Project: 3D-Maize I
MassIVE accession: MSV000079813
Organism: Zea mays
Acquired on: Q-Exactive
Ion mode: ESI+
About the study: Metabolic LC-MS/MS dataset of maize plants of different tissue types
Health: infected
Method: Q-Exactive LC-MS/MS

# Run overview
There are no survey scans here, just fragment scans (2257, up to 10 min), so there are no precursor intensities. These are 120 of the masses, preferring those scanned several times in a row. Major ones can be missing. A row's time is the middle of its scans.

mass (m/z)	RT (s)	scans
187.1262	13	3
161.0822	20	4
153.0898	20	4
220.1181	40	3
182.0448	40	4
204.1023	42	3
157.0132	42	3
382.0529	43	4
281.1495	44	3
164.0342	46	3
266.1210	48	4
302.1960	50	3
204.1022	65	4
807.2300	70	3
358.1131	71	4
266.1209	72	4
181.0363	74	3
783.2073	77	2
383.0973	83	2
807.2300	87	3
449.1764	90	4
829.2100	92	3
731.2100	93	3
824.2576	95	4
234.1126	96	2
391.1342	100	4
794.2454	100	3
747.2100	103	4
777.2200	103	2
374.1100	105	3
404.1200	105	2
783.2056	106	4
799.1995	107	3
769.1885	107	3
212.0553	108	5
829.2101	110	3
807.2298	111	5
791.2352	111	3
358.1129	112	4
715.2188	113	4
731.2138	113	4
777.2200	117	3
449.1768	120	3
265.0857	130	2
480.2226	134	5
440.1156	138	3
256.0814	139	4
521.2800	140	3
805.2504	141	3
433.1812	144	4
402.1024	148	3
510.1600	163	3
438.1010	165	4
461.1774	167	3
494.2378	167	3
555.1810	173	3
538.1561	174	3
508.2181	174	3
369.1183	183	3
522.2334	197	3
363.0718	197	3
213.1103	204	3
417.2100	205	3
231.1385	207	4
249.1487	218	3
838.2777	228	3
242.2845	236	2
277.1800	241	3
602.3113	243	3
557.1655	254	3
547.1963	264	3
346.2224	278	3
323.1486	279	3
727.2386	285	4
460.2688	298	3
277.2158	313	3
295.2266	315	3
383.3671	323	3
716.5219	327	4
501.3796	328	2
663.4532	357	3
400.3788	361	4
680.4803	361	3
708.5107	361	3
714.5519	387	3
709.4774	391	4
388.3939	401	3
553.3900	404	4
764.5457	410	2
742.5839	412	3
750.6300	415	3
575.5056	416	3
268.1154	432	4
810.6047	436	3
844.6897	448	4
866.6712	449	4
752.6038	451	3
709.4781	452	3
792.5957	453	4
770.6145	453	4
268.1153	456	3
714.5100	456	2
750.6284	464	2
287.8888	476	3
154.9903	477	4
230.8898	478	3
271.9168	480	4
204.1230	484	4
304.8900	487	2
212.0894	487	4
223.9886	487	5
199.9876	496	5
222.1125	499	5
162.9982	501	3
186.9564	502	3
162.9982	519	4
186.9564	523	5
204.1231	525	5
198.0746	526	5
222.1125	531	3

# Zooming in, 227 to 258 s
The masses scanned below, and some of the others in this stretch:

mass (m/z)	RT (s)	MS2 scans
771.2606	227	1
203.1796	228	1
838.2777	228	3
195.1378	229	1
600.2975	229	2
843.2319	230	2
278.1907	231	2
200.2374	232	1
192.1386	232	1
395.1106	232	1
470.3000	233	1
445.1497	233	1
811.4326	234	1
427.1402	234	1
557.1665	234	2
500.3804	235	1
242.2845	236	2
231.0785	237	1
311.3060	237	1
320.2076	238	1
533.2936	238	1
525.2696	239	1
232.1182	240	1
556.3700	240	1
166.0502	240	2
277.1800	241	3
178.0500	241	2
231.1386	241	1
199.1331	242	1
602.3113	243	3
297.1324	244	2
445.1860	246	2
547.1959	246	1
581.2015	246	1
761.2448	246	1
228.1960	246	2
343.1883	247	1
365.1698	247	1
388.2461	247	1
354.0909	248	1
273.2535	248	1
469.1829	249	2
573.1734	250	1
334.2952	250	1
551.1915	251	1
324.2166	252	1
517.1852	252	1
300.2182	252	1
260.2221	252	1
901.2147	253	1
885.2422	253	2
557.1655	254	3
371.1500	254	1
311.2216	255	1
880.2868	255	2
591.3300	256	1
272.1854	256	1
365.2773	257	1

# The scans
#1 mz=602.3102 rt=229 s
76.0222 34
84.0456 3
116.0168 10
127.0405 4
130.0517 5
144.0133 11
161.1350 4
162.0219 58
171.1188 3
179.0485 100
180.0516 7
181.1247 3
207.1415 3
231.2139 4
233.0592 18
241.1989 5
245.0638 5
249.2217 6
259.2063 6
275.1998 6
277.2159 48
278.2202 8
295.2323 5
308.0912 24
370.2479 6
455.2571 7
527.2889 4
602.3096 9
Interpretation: Ion formula probably C28H48N3O9S+.
Peaks: 602.3096 precursor; 455.2571 C23H39N2O5S+; 277.2159 C18H29O2+; 259.2063 C18H27O+; 249.2217 C17H29O+; 245.0638 C14H13O2S+; 241.1989 C15H29S+; 231.2139 C14H31S+; 162.0219 C5H8NO3S+; 116.0168 C4H6NOS+; 76.0222 C2H6NS+

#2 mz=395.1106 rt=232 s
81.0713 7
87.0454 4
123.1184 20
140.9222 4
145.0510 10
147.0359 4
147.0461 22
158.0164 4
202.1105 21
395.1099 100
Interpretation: Composition C20H20NaO7+; not identified further. Another ion of the same compound would help confirm this.

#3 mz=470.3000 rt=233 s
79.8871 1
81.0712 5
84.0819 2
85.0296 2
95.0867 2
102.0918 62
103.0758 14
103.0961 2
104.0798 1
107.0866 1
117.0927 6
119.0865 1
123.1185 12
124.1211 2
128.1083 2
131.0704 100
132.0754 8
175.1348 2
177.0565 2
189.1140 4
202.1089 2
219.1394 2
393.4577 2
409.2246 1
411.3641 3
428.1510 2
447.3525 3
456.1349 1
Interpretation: Low-mass fragments fit 131.0704 C6H11O3+, 103.0758 C5H11O2+, 102.0918 C5H12NO+.

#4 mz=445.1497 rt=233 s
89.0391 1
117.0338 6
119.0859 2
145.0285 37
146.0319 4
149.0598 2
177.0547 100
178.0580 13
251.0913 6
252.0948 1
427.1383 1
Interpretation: [M+H]+ of C23H24O9; best candidate, uncertain: Diferuloyl glycerol, COc1cc(C=CC(=O)OCC(O)COC(=O)C=Cc2ccc(O)c(OC)c2)ccc1O. Class: Cinnamic acids and derivatives.
Candidates for C23H24O9 [M+H]+, with the chance of each: 61% Diferuloyl glycerol, COc1cc(C=CC(=O)OCC(O)COC(=O)C=Cc2ccc(O)c(OC)c2)ccc1O; 26% 1,2-diferuloyl-glycerol, COc1cc(C=CC(=O)OCC(CO)OC(=O)C=Cc2ccc(O)c(OC)c2)ccc1O; 13% other
Peaks: 251.0913 C13H15O5+; 177.0547 C10H9O3+; 145.0285 C9H5O2+; 117.0338 C8H5O+

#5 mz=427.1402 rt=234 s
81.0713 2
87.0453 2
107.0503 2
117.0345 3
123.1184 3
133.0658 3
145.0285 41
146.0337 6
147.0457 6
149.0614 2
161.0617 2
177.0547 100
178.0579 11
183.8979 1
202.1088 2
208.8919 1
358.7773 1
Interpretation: Ion formula probably C23H23O8+. Another ion of the same compound would help confirm this.
Peaks: 177.0547 C10H9O3+; 145.0285 C9H5O2+

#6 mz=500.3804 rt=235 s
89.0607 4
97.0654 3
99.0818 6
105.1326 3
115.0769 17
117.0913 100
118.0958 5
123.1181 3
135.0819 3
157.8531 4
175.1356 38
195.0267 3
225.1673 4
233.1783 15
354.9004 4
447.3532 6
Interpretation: Ion formula probably C24H54NO9+. Class: Organooxygen compounds. This scan alone may not settle the call.
Peaks: 233.1783 C15H23NO+•; 175.1356 C12H17N+•; 117.0913 C6H13O2+; 89.0607 C4H9O2+

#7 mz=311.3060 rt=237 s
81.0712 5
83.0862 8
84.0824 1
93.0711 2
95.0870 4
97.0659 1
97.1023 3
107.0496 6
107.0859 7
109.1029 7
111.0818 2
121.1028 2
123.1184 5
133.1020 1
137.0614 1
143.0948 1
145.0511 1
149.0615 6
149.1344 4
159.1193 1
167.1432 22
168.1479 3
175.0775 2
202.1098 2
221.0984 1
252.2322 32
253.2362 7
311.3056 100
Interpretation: Ranked ion formulas (unconfirmed): C19H39N2O+ 0.45. Neutral losses: C3H9N to 252.2322. Low-mass fragments fit 167.1432 C11H19O+, 107.0859 C8H11+, 107.0496 C7H7O+, 83.0862 C6H11+.

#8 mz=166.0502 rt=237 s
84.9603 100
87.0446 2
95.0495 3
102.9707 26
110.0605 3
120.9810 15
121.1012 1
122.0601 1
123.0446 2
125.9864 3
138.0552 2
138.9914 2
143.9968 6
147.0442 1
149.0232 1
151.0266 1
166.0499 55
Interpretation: Reads as calcium adduct ion (CaC2H12N3O3+).

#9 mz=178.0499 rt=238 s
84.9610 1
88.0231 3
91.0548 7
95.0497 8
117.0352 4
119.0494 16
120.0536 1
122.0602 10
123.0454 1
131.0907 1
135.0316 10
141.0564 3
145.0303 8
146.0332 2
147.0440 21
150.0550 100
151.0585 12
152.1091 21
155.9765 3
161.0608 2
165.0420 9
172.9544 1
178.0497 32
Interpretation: C9H8NO3+; most likely C9H7NO3 as [M+H]+. No structure assigned.
Candidates for C9H7NO3 [M+H]+, with the chance of each: 18% 5-Methoxyisatin, COc1ccc2c(c1)C(=O)C(=O)N2; 82% other
Peaks: 178.0497 precursor; 150.0550 C8H8NO2+ (CO lost); 122.0602 C7H8NO+ (C2O2 lost); 119.0494 C8H7O+ (CHNO2 lost); 95.0497 C6H7O+ (C3HNO2 lost); 91.0548 C7H7+ (C2HNO3 lost)

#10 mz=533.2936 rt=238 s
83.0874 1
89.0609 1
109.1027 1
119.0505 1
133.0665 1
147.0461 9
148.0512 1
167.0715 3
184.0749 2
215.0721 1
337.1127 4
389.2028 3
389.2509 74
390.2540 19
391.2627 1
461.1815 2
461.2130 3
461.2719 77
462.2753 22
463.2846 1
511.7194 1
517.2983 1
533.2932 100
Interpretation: Ion formula probably C24H46NaO11+. This scan alone may not settle the call.
Peaks: 533.2932 precursor; 461.2719 C21H42NaO9+ (C3H4O2 lost); 389.2509 C18H38NaO7+; 337.1127 C13H21O10+

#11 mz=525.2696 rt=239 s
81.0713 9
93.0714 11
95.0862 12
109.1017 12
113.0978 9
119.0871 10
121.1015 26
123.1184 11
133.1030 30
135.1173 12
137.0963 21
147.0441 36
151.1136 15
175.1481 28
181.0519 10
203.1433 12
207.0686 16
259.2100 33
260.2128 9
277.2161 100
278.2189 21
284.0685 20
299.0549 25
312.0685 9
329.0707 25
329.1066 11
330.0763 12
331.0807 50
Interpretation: Composition C27H41O10+; not identified further. This scan alone may not settle the call.
Peaks: 284.0685 C16H12O5+•; 277.2161 C18H29O2+; 203.1433 C14H19O+; 175.1481 C13H19+; 147.0441 C9H7O2+; 137.0963 C9H13O+; 135.1173 C10H15+; 121.1015 C9H13+; 109.1017 C8H13+; 95.0862 C7H11+

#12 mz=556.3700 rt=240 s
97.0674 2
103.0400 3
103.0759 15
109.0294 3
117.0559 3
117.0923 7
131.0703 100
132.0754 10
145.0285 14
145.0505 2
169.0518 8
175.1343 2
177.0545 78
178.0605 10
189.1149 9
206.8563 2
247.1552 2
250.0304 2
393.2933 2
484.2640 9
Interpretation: Low-mass fragments fit 131.0703 C6H11O3+, 103.0759 C5H11O2+.

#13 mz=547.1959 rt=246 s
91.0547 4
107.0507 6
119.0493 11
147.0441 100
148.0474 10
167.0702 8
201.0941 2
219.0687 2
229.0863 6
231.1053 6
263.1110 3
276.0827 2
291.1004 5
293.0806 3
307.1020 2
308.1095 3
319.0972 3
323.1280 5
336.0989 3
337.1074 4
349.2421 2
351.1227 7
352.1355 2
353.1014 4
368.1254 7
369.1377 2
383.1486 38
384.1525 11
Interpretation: C31H31O9+; most likely C31H30O9 as [M+H]+. No structure assigned.
Peaks: 383.1486 C22H23O6+; 351.1227 C21H19O5+; 337.1074 C20H17O5+; 323.1280 C20H19O4+; 229.0863 C14H13O3+; 167.0702 C9H11O3+; 147.0441 C9H7O2+; 119.0493 C8H7O+; 91.0547 C7H7+

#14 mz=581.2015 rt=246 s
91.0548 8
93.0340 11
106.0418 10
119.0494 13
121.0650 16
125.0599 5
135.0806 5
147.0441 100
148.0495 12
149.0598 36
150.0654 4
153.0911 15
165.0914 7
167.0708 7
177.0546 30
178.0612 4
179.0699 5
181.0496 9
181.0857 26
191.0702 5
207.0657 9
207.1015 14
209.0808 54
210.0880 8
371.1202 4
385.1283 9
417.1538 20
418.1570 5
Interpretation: Ion formula probably C31H33O11+.
Peaks: 417.1538 C22H25O8+; 385.1283 C21H21O7+; 209.0808 C11H13O4+; 207.1015 C12H15O3+; 207.0657 C11H11O4+; 191.0702 C11H11O3+; 181.0857 C10H13O3+; 181.0496 C9H9O4+; 179.0699 C10H11O3+; 177.0546 C10H9O3+; 167.0708 C9H11O3+; 165.0914 C10H13O2+; 153.0911 C9H13O2+; 149.0598 C9H9O2+; 147.0441 C9H7O2+; 135.0806 C9H11O+; 125.0599 C7H9O2+; 121.0650 C8H9O+; 119.0494 C8H7O+; 106.0418 C7H6O+•; 93.0340 C6H5O+; 91.0548 C7H7+

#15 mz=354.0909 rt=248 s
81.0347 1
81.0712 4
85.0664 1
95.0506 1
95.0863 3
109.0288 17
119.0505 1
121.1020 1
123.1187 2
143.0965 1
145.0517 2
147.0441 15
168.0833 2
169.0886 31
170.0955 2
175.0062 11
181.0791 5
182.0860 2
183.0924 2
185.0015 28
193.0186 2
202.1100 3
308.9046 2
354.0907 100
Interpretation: C18H16N3O3S+; most likely C18H15N3O3S as [M+H]+. No structure assigned.
Candidates for C18H15N3O3S [M+H]+, with the chance of each: 34% 3-[(4-anilinophenyl)diazenyl]benzene-1-sulfonic acid, O=S(=O)(O)c1cccc(N=Nc2ccc(Nc3ccccc3)cc2)c1; 34% 4-[(4-anilinophenyl)diazenyl]benzenesulfonic acid, O=S(=O)(O)c1ccc(N=Nc2ccc(Nc3ccccc3)cc2)cc1; 32% other
Peaks: 354.0907 precursor; 185.0015 C6H5N2O3S+; 183.0924 C12H11N2+; 169.0886 C12H11N+•; 147.0441 C9H7O2+; 109.0288 C6H5O2+

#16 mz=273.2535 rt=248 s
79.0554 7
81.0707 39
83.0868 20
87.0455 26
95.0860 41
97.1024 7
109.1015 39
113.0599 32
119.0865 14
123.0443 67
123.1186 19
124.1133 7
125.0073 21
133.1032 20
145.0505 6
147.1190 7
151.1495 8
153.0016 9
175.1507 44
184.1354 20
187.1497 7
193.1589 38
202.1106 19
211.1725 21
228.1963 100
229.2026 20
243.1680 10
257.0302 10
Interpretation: Ion formula probably C15H33N2O2+.

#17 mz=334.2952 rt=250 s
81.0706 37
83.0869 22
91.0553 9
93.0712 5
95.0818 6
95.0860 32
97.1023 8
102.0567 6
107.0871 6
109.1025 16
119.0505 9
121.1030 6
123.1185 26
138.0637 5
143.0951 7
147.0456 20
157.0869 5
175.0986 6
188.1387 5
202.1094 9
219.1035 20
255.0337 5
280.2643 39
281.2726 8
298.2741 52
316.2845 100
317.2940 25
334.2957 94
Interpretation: C18H40NO4+; most likely C18H39NO4 as [M+H]+. No structure assigned.
Peaks: 334.2957 precursor; 316.2845 C18H38NO3+ (H2O lost); 298.2741 C18H36NO2+ (2 H2O lost); 280.2643 C18H34NO+ (3 H2O lost); 157.0869 C8H13O3+; 97.1023 C7H13+; 95.0860 C7H11+; 91.0553 C7H7+; 81.0706 C6H9+

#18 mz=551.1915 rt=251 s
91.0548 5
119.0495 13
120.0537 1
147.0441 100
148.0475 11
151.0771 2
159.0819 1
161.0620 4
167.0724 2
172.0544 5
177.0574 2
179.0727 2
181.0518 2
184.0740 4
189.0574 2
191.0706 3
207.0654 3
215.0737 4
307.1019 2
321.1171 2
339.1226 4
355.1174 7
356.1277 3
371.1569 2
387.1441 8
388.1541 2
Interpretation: Ion formula probably C30H31O10+. Another ion of the same compound would help confirm this.
Peaks: 387.1441 C21H23O7+; 355.1174 C20H19O6+; 147.0441 C9H7O2+; 119.0495 C8H7O+; 91.0548 C7H7+

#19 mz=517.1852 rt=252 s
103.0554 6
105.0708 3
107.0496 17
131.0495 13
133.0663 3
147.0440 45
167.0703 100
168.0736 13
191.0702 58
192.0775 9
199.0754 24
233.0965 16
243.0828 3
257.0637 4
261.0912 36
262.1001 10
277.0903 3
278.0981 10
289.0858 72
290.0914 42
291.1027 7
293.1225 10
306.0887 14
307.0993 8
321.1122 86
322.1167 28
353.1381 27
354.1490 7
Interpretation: C30H29O8+; most likely C30H28O8 as [M+H]+. No structure assigned.
Peaks: 353.1381 C21H21O5+; 321.1122 C20H17O4+; 306.0887 C19H14O4+•; 291.1027 C19H15O3+; 289.0858 C19H13O3+; 262.1001 C18H14O2+•; 261.0912 C18H13O2+; 233.0965 C17H13O+; 199.0754 C13H11O2+; 191.0702 C11H11O3+; 167.0703 C9H11O3+; 147.0440 C9H7O2+; 131.0495 C9H7O+; 107.0496 C7H7O+; 103.0554 C8H7+

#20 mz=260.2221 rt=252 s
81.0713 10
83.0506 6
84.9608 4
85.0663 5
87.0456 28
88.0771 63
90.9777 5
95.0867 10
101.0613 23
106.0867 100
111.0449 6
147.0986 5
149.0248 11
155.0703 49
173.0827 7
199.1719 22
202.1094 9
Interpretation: C14H30NO3+; most likely C14H29NO3 as [M+H]+. No structure assigned.

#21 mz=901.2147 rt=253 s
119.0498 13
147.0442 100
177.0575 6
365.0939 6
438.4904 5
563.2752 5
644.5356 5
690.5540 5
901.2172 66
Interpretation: Tentatively COc1cc(C=CC(=O)OCC2OC(COC(C)=O)(OC3OC(COC(C)=O)C(O)C(OC(C)=O)C3OC(C)=O)C(OC(=O)C=Cc3ccc(O)c(OC)c3)C2O)ccc1O or a related isomer (C40H46O21, [M+K]+). Class: Carboxylic acids and derivatives. Another ion of the same compound would help confirm this.
Peaks: 901.2172 precursor; 147.0442 C9H7O2+; 119.0498 C8H7O+

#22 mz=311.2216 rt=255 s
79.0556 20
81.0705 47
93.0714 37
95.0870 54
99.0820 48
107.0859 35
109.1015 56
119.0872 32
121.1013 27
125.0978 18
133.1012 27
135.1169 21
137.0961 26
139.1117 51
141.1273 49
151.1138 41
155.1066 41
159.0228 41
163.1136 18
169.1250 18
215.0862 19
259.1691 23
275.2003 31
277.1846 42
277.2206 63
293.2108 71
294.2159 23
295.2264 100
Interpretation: Composition C18H31O4+; not identified further.

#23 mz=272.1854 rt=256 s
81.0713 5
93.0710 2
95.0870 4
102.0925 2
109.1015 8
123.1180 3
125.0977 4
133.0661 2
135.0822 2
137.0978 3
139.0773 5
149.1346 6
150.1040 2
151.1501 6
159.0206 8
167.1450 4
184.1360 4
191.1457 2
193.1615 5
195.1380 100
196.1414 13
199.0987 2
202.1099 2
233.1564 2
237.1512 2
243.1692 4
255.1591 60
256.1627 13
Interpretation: C14H26NO4+; most likely C14H22O4 as [M+NH4]+. No structure assigned. This scan alone may not settle the call.
Peaks: 255.1591 C14H23O4+ (NH3 lost); 195.1380 C12H19O2+ (C2H7NO2 lost); 109.1015 C8H13+

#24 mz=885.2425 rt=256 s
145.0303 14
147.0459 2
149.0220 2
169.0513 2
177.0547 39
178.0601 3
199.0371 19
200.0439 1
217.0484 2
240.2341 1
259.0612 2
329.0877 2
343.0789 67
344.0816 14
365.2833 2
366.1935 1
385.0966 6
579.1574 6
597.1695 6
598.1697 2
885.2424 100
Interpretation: Elutes with scan 21, and together they fit one molecule, C40H46O21, as [M+K]+ there and [M+Na]+ here. Tentatively COc1cc(C=CC(=O)OCC2OC(COC(C)=O)(OC3OC(COC(C)=O)C(O)C(OC(C)=O)C3OC(C)=O)C(OC(=O)C=Cc3ccc(O)c(OC)c3)C2O)ccc1O or a related isomer (C40H46O21, [M+Na]+). Class: Carboxylic acids and derivatives.
Peaks: 885.2424 precursor; 597.1695 C23H33O18+; 579.1574 C23H31O17+; 385.0966 C11H22NaO13+; 343.0789 C16H16NaO7+; 199.0371 C10H8NaO3+; 177.0547 C10H9O3+

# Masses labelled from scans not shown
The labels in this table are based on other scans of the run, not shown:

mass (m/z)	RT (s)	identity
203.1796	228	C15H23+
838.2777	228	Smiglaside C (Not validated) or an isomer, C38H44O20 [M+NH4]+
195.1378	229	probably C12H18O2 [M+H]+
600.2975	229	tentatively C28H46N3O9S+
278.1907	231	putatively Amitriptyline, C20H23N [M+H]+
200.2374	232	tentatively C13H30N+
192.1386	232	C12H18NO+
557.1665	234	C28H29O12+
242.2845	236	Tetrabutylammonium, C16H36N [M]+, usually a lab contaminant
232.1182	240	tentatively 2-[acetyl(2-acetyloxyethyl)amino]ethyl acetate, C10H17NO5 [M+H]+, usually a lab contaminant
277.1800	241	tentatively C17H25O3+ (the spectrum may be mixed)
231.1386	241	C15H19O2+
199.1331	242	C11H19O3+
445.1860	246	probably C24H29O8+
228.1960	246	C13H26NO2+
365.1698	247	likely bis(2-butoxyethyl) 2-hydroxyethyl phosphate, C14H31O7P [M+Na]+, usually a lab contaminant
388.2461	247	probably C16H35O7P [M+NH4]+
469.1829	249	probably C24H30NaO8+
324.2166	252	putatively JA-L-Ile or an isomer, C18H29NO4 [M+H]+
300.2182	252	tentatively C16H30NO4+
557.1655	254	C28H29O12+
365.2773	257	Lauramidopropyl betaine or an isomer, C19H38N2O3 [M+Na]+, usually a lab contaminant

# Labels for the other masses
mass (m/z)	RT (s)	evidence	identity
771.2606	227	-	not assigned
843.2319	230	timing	probably [M+Na]+ of the molecule that gives 838.2777 (Smiglaside C (Not validated) or an isomer)
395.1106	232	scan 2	probably C20H20NaO7+
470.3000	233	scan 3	not assigned
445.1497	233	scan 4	tentatively Diferuloyl glycerol, C23H24O9 [M+H]+
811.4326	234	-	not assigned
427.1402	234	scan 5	tentatively C23H23O8+
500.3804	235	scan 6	tentatively C24H54NO9+
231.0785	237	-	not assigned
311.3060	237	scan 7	not assigned
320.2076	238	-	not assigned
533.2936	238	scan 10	tentatively C24H46NaO11+
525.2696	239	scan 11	probably C27H41O10+
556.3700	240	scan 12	not assigned
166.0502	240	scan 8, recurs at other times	probably a calcium adduct ion (perhaps background, or a peak's tail)
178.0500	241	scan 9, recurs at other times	probably C9H7NO3 [M+H]+ (perhaps background, or a peak's tail)
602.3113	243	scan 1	tentatively C28H48N3O9S+
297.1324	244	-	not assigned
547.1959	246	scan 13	probably C31H30O9 [M+H]+
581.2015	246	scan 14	tentatively C31H33O11+
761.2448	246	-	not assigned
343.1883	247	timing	probably [M+H]+ of the molecule that gives 365.1698 (likely bis(2-butoxyethyl) 2-hydroxyethyl phosphate), usually a lab contaminant
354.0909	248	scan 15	probably C18H15N3O3S [M+H]+
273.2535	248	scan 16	tentatively C15H33N2O2+
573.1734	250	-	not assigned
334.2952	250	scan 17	probably C18H39NO4 [M+H]+
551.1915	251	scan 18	tentatively C30H31O10+
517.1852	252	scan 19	probably C30H28O8 [M+H]+
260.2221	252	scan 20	probably C14H29NO3 [M+H]+
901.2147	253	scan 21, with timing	probably [M+K]+ of the molecule that gives 885.2422 (C40H46O21)
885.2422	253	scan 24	tentatively COc1cc(C=CC(=O)OCC2OC(COC(C)=O)(OC3OC(COC(C)=O)C(O)C(OC(C)=O)C3OC(C)=O)C(OC(=O)C=Cc3ccc(O)c(OC)c3)C2O)ccc1O or an isomer, C40H46O21 [M+Na]+
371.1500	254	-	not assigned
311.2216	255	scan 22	probably C18H31O4+
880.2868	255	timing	probably [M+NH4]+ of the molecule that gives 885.2422 (C40H46O21)
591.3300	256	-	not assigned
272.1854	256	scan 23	probably C14H22O4 [M+NH4]+

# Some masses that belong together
- At 228 s, 2 masses probably come from one molecule, Smiglaside C (Not validated) or an isomer (C38H44O20): 838.2777 [M+NH4]+ and 843.2319 [M+Na]+.
- At 247 s, 2 masses probably come from one molecule, likely bis(2-butoxyethyl) 2-hydroxyethyl phosphate (C14H31O7P), usually a lab contaminant: 365.1698 [M+Na]+ and 343.1883 [M+H]+.
- At 253 s, 3 masses probably come from one molecule, tentatively COc1cc(C=CC(=O)OCC2OC(COC(C)=O)(OC3OC(COC(C)=O)C(O)C(OC(C)=O)C3OC(C)=O)C(OC(=O)C=Cc3ccc(O)c(OC)c3)C2O)ccc1O or an isomer (C40H46O21): 885.2422 [M+Na]+, 880.2868 [M+NH4]+ and 901.2147 [M+K]+.